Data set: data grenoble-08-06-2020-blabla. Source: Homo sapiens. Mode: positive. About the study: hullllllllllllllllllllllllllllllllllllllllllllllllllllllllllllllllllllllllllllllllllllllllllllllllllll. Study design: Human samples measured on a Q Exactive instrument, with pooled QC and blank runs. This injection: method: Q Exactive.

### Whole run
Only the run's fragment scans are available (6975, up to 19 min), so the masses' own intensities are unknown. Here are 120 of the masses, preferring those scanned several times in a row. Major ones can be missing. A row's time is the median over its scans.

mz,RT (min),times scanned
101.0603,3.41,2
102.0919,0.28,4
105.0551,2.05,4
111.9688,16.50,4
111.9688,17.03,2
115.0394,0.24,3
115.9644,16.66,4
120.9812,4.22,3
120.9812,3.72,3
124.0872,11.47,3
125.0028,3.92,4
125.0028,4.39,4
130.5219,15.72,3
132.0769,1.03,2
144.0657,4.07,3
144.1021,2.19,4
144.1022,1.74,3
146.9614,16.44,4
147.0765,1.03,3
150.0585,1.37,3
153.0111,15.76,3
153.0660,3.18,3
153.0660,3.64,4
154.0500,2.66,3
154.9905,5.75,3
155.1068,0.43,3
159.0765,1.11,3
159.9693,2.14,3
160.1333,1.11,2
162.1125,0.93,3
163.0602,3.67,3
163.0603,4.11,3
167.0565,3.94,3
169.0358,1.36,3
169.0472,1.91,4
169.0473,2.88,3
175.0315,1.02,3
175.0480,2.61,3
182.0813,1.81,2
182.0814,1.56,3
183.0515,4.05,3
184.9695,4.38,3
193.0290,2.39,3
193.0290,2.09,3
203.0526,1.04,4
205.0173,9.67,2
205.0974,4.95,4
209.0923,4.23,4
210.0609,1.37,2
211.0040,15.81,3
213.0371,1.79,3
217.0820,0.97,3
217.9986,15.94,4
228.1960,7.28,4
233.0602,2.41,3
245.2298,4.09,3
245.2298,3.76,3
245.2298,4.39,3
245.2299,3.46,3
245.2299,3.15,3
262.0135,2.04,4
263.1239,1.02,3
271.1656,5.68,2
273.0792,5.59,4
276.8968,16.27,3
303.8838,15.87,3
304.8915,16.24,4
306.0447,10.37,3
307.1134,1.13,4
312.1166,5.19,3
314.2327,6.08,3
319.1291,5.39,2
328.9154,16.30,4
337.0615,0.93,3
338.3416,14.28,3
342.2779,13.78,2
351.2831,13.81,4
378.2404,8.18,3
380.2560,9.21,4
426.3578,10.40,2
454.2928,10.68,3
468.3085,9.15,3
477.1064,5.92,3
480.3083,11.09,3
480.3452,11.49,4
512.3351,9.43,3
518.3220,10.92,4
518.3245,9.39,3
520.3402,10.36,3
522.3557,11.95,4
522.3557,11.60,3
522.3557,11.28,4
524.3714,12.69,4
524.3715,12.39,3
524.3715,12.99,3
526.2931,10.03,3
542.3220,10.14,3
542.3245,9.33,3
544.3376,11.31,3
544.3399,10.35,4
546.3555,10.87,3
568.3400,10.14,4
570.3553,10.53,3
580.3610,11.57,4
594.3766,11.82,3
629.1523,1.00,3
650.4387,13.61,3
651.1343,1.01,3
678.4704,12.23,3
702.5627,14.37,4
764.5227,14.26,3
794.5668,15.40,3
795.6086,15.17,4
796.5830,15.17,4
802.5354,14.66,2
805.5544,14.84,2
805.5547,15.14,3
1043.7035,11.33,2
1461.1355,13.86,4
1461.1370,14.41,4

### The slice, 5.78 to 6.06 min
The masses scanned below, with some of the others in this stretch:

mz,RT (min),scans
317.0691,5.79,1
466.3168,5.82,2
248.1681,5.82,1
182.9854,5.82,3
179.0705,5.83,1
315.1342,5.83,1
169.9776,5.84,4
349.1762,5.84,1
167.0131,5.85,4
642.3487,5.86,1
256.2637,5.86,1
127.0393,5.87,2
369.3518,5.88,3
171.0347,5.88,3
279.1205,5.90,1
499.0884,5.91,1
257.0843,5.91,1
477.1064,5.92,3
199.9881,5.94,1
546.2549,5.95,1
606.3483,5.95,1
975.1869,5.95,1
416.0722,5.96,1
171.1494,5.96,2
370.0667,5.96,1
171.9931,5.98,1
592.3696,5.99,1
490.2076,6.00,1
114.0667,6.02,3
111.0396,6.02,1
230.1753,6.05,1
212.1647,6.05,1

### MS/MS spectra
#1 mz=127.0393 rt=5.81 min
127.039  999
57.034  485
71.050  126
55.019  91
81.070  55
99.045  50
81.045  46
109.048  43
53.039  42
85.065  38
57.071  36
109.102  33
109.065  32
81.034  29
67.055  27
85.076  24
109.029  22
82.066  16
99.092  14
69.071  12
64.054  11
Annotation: Ion formula C6H7O3+; adduct and structure open.
Assigned peaks: 53.039 C4H5+; 55.019 C3H3O+; 57.034 C3H5O+; 71.050 C4H7O+; 81.034 C5H5O+; 99.045 C5H7O2+; 109.029 C6H5O2+; 127.039 C6H7O3+ precursor

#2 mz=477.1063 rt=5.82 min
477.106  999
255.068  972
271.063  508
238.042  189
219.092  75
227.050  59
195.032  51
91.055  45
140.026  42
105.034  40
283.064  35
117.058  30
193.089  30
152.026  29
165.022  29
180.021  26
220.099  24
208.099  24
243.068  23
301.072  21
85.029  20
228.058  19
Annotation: Likely formula C22H21ClN2O8 ([M+H]+, ion C22H22ClN2O8+). Likely class: Organooxygen compounds.
Ranked candidates for C22H21ClN2O8 [M+H]+: 0.43 CN1C(=O)C(OC2OC(C(=O)O)C(O)C(O)C2O)N=C(c2ccccc2)c2cc(Cl)ccc21; 0.09 O=C(O)C1OC(OCN2C(=O)CN=C(c3ccccc3)c3cc(Cl)ccc32)C(O)C(O)C1O (in silico); 0.48 something else
Assigned peaks: 91.055 C7H7+; 105.034 C7H5O+; 140.026 C7H7ClN+; 195.032 C9H8ClN2O+; 219.092 C15H11N2+; 477.106 C22H22ClN2O8+ precursor

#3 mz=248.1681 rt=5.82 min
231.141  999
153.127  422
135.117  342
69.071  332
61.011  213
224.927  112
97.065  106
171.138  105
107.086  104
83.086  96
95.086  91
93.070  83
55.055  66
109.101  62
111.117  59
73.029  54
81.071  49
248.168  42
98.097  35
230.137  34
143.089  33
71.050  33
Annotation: Ion formula C12H26NO2S+; adduct and structure open.
Assigned peaks: 55.055 C4H7+; 61.011 C2H5S+; 69.071 C5H9+; 73.029 C3H5O2+; 81.071 C6H9+; 83.086 C6H11+; 93.070 C7H9+; 95.086 C7H11+; 97.065 C6H9O+; 107.086 C8H11+; 109.101 C8H13+; 111.117 C8H15+; 135.117 C10H15+; 153.127 C10H17O+; 171.138 C10H19O2+; 231.141 C12H23O2S+; 248.168 C12H26NO2S+ precursor

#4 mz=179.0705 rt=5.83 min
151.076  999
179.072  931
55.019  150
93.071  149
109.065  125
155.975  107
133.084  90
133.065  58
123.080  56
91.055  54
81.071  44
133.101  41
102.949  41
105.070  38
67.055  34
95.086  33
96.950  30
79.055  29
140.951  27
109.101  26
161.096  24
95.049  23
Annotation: Likely formula C10H10O3 ([M+H]+, ion C10H11O3+).
Assigned peaks: 55.019 C3H3O+; 81.071 C6H9+; 91.055 C7H7+; 93.071 C7H9+; 109.065 C7H9O+; 123.080 C8H11O+; 133.065 C9H9O+; 151.076 C9H11O2+; 179.072 C10H11O3+ precursor

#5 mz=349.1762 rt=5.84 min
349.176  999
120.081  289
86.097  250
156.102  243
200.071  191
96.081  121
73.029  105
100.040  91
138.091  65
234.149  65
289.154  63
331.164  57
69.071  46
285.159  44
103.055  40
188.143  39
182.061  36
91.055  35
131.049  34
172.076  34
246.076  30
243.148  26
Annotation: Ion formula C18H25N2O5+; adduct and structure open. Likely class: Carboxylic acids and derivatives.
Assigned peaks: 69.071 C5H9+; 73.029 C3H5O2+; 86.097 C5H12N+; 91.055 C7H7+; 96.081 C6H10N+; 100.040 C4H6NO2+; 103.055 C8H7+; 120.081 C8H10N+; 131.049 C9H7O+; 138.091 C8H12NO+; 156.102 C8H14NO2+; 172.076 C11H10NO+; 182.061 C12H8NO+; 200.071 C12H10NO2+; 234.149 C14H20NO2+; 349.176 C18H25N2O5+ precursor

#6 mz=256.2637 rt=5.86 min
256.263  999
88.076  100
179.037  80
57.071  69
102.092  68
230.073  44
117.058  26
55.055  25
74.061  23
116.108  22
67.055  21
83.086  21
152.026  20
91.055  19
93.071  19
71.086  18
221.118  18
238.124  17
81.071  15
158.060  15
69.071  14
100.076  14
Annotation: [M+H]+ of C16H33NO; probably Palmitamide, CCCCCCCCCCCCCCCC(N)=O or a near isomer. Likely class: Fatty Acyls.
Assigned peaks: 55.055 C4H7+; 57.071 C4H9+; 67.055 C5H7+; 69.071 C5H9+; 71.086 C5H11+; 74.061 C3H8NO+; 81.071 C6H9+; 83.086 C6H11+; 88.076 C4H10NO+; 93.071 C7H9+; 100.076 C5H10NO+; 102.092 C5H12NO+; 116.108 C6H14NO+; 256.263 C16H34NO+ precursor

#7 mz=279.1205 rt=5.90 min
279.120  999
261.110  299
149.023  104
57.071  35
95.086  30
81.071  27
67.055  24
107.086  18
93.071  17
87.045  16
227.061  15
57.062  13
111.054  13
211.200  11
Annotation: Likely formula C13H20O5 ([M+Na]+, ion C13H20NaO5+).

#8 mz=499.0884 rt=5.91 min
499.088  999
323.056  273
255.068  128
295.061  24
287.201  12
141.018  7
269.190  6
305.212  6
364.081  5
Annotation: Elutes with scan 2, and the two masses fit one molecule, C22H21ClN2O8, as [M+H]+ there and [M+Na]+ here. [M+Na]+ of C22H21ClN2O8; probably CN1C(=O)C(OC2OC(C(=O)O)C(O)C(O)C2O)N=C(c2ccccc2)c2cc(Cl)ccc21 or a near isomer.
Assigned peaks: 295.061 C17H11O5+; 323.056 C18H11O6+; 499.088 C22H21ClN2NaO8+ precursor

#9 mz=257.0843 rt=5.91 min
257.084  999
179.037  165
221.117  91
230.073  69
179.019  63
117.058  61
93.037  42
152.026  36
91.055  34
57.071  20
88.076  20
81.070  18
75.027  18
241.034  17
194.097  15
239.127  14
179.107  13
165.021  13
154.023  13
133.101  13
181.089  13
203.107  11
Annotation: Mass differences fit HCN to 230.073, C6H6 to 179.037. Small ions: 133.101 C10H13+, 91.055 C7H7+, 81.070 C6H9+, 57.071 C4H9+. Commonly read as 91.055 (benzyl or tropylium), though other structures fit.

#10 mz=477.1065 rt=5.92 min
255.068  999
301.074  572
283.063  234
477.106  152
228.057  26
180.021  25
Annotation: Elutes with scan 8, and the two masses fit one molecule, C22H21ClN2O8, as [M+Na]+ there and [M+H]+ here. [M+H]+ of C22H21ClN2O8; a weak lead is CN1C(=O)C(OC2OC(C(=O)O)C(O)C(O)C2O)N=C(c2ccccc2)c2cc(Cl)ccc21 or something close to it. Likely class: Organooxygen compounds.
Assigned peaks: 301.074 C19H11NO3+•; 477.106 C22H22ClN2O8+ precursor

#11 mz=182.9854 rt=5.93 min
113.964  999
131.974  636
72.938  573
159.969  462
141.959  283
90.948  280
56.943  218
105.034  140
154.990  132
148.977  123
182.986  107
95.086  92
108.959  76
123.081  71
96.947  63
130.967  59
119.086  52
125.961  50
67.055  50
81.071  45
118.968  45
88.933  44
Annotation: Reads as inorganic or metal-containing ion. A better scan would help confirm this.

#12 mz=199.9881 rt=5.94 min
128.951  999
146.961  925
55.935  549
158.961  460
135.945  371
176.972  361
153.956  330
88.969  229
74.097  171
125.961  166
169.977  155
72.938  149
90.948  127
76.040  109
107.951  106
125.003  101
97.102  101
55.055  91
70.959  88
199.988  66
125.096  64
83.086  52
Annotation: Reads as inorganic or metal-containing ion.

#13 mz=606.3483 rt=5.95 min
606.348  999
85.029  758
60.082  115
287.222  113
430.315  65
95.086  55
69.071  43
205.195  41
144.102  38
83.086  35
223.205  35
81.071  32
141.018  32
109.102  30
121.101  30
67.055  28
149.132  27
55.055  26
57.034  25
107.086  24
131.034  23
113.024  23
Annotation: Likely formula C29H51NO12 ([M+H]+, ion C29H52NO12+).
Ranked candidates for C29H51NO12 [M+H]+: 0.19 C[N+](C)(C)CC(CC(=O)[O-])OC(=O)CCCCCCCCCCCCCCC(=O)OC1OC(C(=O)O)C(O)C(O)C1O (in silico); 0.81 something else
Assigned peaks: 60.082 C3H10N+; 69.071 C5H9+; 81.071 C6H9+; 83.086 C6H11+; 85.029 C4H5O2+; 95.086 C7H11+; 109.102 C8H13+; 141.018 C6H5O4+; 144.102 C7H14NO2+; 205.195 C15H25+; 606.348 C29H52NO12+ precursor

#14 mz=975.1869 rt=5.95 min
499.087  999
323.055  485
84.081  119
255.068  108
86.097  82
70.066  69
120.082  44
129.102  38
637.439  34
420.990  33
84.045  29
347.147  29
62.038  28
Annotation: Comes out with scan 8, and together they fit one molecule, C22H21ClN2O8, as [M+Na]+ there and [2M+Na]+ here. [2M+Na]+ of C22H21ClN2O8; a weak lead is CN1C(=O)C(OC2OC(C(=O)O)C(O)C(O)C2O)N=C(c2ccccc2)c2cc(Cl)ccc21 or something close to it. This ion alone may not settle the call.
Assigned peaks: 70.066 C4H8N+; 84.081 C5H10N+; 86.097 C5H12N+; 120.082 C8H10N+

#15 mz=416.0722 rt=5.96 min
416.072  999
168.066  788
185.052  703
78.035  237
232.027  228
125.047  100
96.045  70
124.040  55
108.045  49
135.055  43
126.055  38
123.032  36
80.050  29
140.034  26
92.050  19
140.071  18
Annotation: Best ion formula, uncertain: C16H16F2N3O6S+. Likely class: Benzimidazoles.
Assigned peaks: 108.045 C6H6NO+; 124.040 C6H6NO2+; 125.047 C6H7NO2+•; 126.055 C6H8NO2+; 135.055 C7H7N2O+; 416.072 C16H16F2N3O6S+ precursor

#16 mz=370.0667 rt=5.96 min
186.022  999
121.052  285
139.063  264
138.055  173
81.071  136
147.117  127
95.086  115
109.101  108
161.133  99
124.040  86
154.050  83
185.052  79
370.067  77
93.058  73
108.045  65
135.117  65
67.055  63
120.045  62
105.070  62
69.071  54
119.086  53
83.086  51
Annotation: [M+H]+ of C15H13F2N3O4S; best candidate, uncertain: COc1c(CS(=O)c2nc3ccc(OC(F)F)cc3[nH]2)[nH]ccc1=O. Likely class: Benzimidazoles.
Ranked candidates for C15H13F2N3O4S [M+H]+: 0.56 COc1c(CS(=O)c2nc3ccc(OC(F)F)cc3[nH]2)[nH]ccc1=O; 0.03 COc1ccnc(CS(=O)c2nc3ccc(OC(F)F)cc3[nH]2)c1O (in silico); 0.41 something else
Assigned peaks: 67.055 C5H7+; 69.071 C5H9+; 81.071 C6H9+; 83.086 C6H11+; 95.086 C7H11+; 105.070 C8H9+; 108.045 C6H6NO+; 119.086 C9H11+; 120.045 C7H6NO+; 121.052 C7H7NO+•; 124.040 C6H6NO2+; 138.055 C7H8NO2+; 139.063 C7H9NO2+•; 370.067 C15H14F2N3O4S+ precursor

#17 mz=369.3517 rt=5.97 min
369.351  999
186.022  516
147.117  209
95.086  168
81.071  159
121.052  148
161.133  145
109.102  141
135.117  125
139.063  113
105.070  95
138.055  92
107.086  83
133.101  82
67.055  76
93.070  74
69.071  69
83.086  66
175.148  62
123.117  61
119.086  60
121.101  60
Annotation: Best ion formula, uncertain: C27H45+. Likely class: Steroids and steroid derivatives.
Assigned peaks: 67.055 C5H7+; 69.071 C5H9+; 81.071 C6H9+; 83.086 C6H11+; 93.070 C7H9+; 95.086 C7H11+; 105.070 C8H9+; 107.086 C8H11+; 109.102 C8H13+; 119.086 C9H11+; 121.101 C9H13+; 123.117 C9H15+; 133.101 C10H13+; 135.117 C10H15+; 147.117 C11H15+; 161.133 C12H17+; 175.148 C13H19+; 369.351 C27H45+ precursor

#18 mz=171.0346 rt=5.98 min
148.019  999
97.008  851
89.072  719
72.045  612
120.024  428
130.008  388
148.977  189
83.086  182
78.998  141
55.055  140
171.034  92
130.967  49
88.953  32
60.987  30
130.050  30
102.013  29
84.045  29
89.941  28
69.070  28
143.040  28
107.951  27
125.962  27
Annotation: Unknown.

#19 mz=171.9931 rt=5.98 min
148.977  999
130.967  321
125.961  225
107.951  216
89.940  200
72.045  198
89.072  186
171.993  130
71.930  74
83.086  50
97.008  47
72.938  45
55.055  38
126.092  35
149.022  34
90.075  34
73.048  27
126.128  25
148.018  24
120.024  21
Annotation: Reads as inorganic or metal-containing ion.

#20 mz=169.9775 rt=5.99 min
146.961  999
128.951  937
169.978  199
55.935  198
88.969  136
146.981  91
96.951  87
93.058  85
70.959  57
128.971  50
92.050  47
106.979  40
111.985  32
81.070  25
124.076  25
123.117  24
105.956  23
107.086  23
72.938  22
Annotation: Reads as inorganic or metal-containing ion.

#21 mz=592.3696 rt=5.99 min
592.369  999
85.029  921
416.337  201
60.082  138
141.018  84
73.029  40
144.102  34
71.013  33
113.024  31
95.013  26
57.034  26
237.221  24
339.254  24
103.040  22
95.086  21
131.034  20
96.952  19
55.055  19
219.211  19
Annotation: Likely formula C29H53NO11 ([M+H]+, ion C29H54NO11+). Likely class: Fatty Acyls.
Ranked candidates for C29H53NO11 [M+H]+: 0.17 C[N+](C)(C)CC(CC(=O)[O-])OC(=O)CCCCCCCCCCCCCCCOC1OC(C(=O)O)C(O)C(O)C1O (in silico); 0.83 something else
Assigned peaks: 60.082 C3H10N+; 73.029 C3H5O2+; 85.029 C4H5O2+; 141.018 C6H5O4+; 592.369 C29H54NO11+ precursor

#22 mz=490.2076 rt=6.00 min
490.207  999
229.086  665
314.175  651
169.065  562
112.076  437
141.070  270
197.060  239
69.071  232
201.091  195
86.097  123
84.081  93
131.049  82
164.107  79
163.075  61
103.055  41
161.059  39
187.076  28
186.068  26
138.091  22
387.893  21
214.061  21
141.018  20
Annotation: Likely formula C25H31NO9 ([M+H]+, ion C25H32NO9+). Likely class: Organooxygen compounds.
Ranked candidates for C25H31NO9 [M+H]+: 0.15 COc1cc(C=CC=CC=CC(=O)N2CCCCC2)ccc1OC1OC(C(=O)O)C(O)C(O)C1O (in silico); 0.85 something else
Assigned peaks: 69.071 C5H9+; 84.081 C5H10N+; 86.097 C5H12N+; 103.055 C8H7+; 112.076 C6H10NO+; 131.049 C9H7O+; 141.070 C11H9+; 163.075 C10H11O2+; 164.107 C10H14NO+; 169.065 C12H9O+; 187.076 C12H11O2+; 197.060 C13H9O2+; 201.091 C13H13O2+; 229.086 C14H13O3+; 490.207 C25H32NO9+ precursor

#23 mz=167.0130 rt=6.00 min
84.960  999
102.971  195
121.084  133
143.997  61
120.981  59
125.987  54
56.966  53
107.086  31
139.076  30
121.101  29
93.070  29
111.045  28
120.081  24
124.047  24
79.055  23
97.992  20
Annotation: Probably not a sample metabolite as such: calcium adduct ion, CaC5H7N2O2+.

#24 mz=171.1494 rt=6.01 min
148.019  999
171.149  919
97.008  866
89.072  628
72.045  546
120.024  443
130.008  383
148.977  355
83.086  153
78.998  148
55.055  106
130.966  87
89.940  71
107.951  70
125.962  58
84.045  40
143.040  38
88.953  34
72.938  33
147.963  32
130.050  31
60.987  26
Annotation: Likely formula C9H18N2O ([M+H]+, ion C9H19N2O+). Much of the strong signal is not assigned to this ion.

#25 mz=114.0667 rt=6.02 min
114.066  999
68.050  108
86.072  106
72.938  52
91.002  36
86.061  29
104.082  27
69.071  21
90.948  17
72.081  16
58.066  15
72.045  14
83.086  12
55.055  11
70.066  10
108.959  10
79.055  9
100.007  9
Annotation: Ion formula C4H8N3O+; adduct and structure open. A better scan would help confirm this.

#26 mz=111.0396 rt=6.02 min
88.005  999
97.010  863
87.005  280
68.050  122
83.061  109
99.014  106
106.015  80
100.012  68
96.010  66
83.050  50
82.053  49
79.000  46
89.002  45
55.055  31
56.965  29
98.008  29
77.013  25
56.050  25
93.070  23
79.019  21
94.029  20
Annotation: No annotation.

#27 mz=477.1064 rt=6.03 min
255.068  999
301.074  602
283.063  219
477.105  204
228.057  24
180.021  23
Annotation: Appears at about the same time as scan 8, and the two masses fit one molecule, C22H21ClN2O8, as [M+Na]+ there and [M+H]+ here. [M+H]+ of C22H21ClN2O8; a weak lead is CN1C(=O)C(OC2OC(C(=O)O)C(O)C(O)C2O)N=C(c2ccccc2)c2cc(Cl)ccc21 or something close to it. Likely class: Organooxygen compounds.
Assigned peaks: 301.074 C19H11NO3+•; 477.105 C22H22ClN2O8+ precursor

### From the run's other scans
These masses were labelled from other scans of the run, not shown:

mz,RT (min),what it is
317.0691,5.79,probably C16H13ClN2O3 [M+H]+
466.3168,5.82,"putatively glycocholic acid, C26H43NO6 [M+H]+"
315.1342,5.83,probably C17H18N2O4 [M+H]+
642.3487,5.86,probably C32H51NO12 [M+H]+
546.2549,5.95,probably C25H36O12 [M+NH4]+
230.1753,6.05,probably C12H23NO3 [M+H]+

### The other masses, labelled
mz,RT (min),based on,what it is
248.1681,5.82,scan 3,C12H26NO2S+
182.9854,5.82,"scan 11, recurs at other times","probably an inorganic or metal-containing ion (perhaps background, or a peak's tail)"
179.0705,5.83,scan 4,probably C10H10O3 [M+H]+
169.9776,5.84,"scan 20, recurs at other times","probably an inorganic or metal-containing ion (perhaps background, or a peak's tail)"
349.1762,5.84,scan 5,C18H25N2O5+
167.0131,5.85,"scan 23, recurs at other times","probably a calcium adduct ion (perhaps background, or a peak's tail)"
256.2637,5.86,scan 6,"likely Palmitamide or an isomer, C16H33NO [M+H]+, usually a lab contaminant"
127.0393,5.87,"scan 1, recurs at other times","C6H7O3+ (perhaps background, or a peak's tail)"
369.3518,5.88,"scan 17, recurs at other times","tentatively C27H45+ (perhaps background, or a peak's tail)"
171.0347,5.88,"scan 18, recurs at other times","unlabelled (perhaps background, or a peak's tail)"
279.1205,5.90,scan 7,probably C13H20O5 [M+Na]+
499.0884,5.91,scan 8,"likely CN1C(=O)C(OC2OC(C(=O)O)C(O)C(O)C2O)N=C(c2ccccc2)c2cc(Cl)ccc21 or an isomer, C22H21ClN2O8 [M+Na]+"
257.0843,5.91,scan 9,unlabelled
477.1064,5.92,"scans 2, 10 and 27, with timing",probably [M+H]+ of the molecule that gives 499.0884 (C22H21ClN2O8)
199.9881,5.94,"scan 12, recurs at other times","probably an inorganic or metal-containing ion (perhaps background, or a peak's tail)"
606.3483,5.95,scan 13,probably C29H51NO12 [M+H]+
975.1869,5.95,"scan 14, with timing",probably [2M+Na]+ of the molecule that gives 499.0884 (C22H21ClN2O8)
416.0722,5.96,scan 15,tentatively C16H16F2N3O6S+
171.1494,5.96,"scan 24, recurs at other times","probably C9H18N2O [M+H]+ (the spectrum may be mixed) (perhaps background, or a peak's tail)"
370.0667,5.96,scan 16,"tentatively COc1c(CS(=O)c2nc3ccc(OC(F)F)cc3[nH]2)[nH]ccc1=O, C15H13F2N3O4S [M+H]+"
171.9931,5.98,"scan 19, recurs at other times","probably an inorganic or metal-containing ion (perhaps background, or a peak's tail)"
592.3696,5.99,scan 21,probably C29H53NO11 [M+H]+
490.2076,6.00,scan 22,probably C25H31NO9 [M+H]+
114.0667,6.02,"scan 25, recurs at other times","probably C4H8N3O+ (perhaps background, or a peak's tail)"
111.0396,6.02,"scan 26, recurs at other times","unlabelled (perhaps background, or a peak's tail)"
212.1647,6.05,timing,probably [M+H-H2O]+ of the molecule that gives 230.1753 (C12H23NO3)

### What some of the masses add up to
- At 5.91 min, 3 masses probably come from one molecule, likely CN1C(=O)C(OC2OC(C(=O)O)C(O)C(O)C2O)N=C(c2ccccc2)c2cc(Cl)ccc21 or an isomer (C22H21ClN2O8): 499.0884 [M+Na]+, 477.1064 [M+H]+ and 975.1869 [2M+Na]+.
- At 6.05 min, 2 masses probably come from one molecule, C12H23NO3: 230.1753 [M+H]+ and 212.1647 [M+H-H2O]+.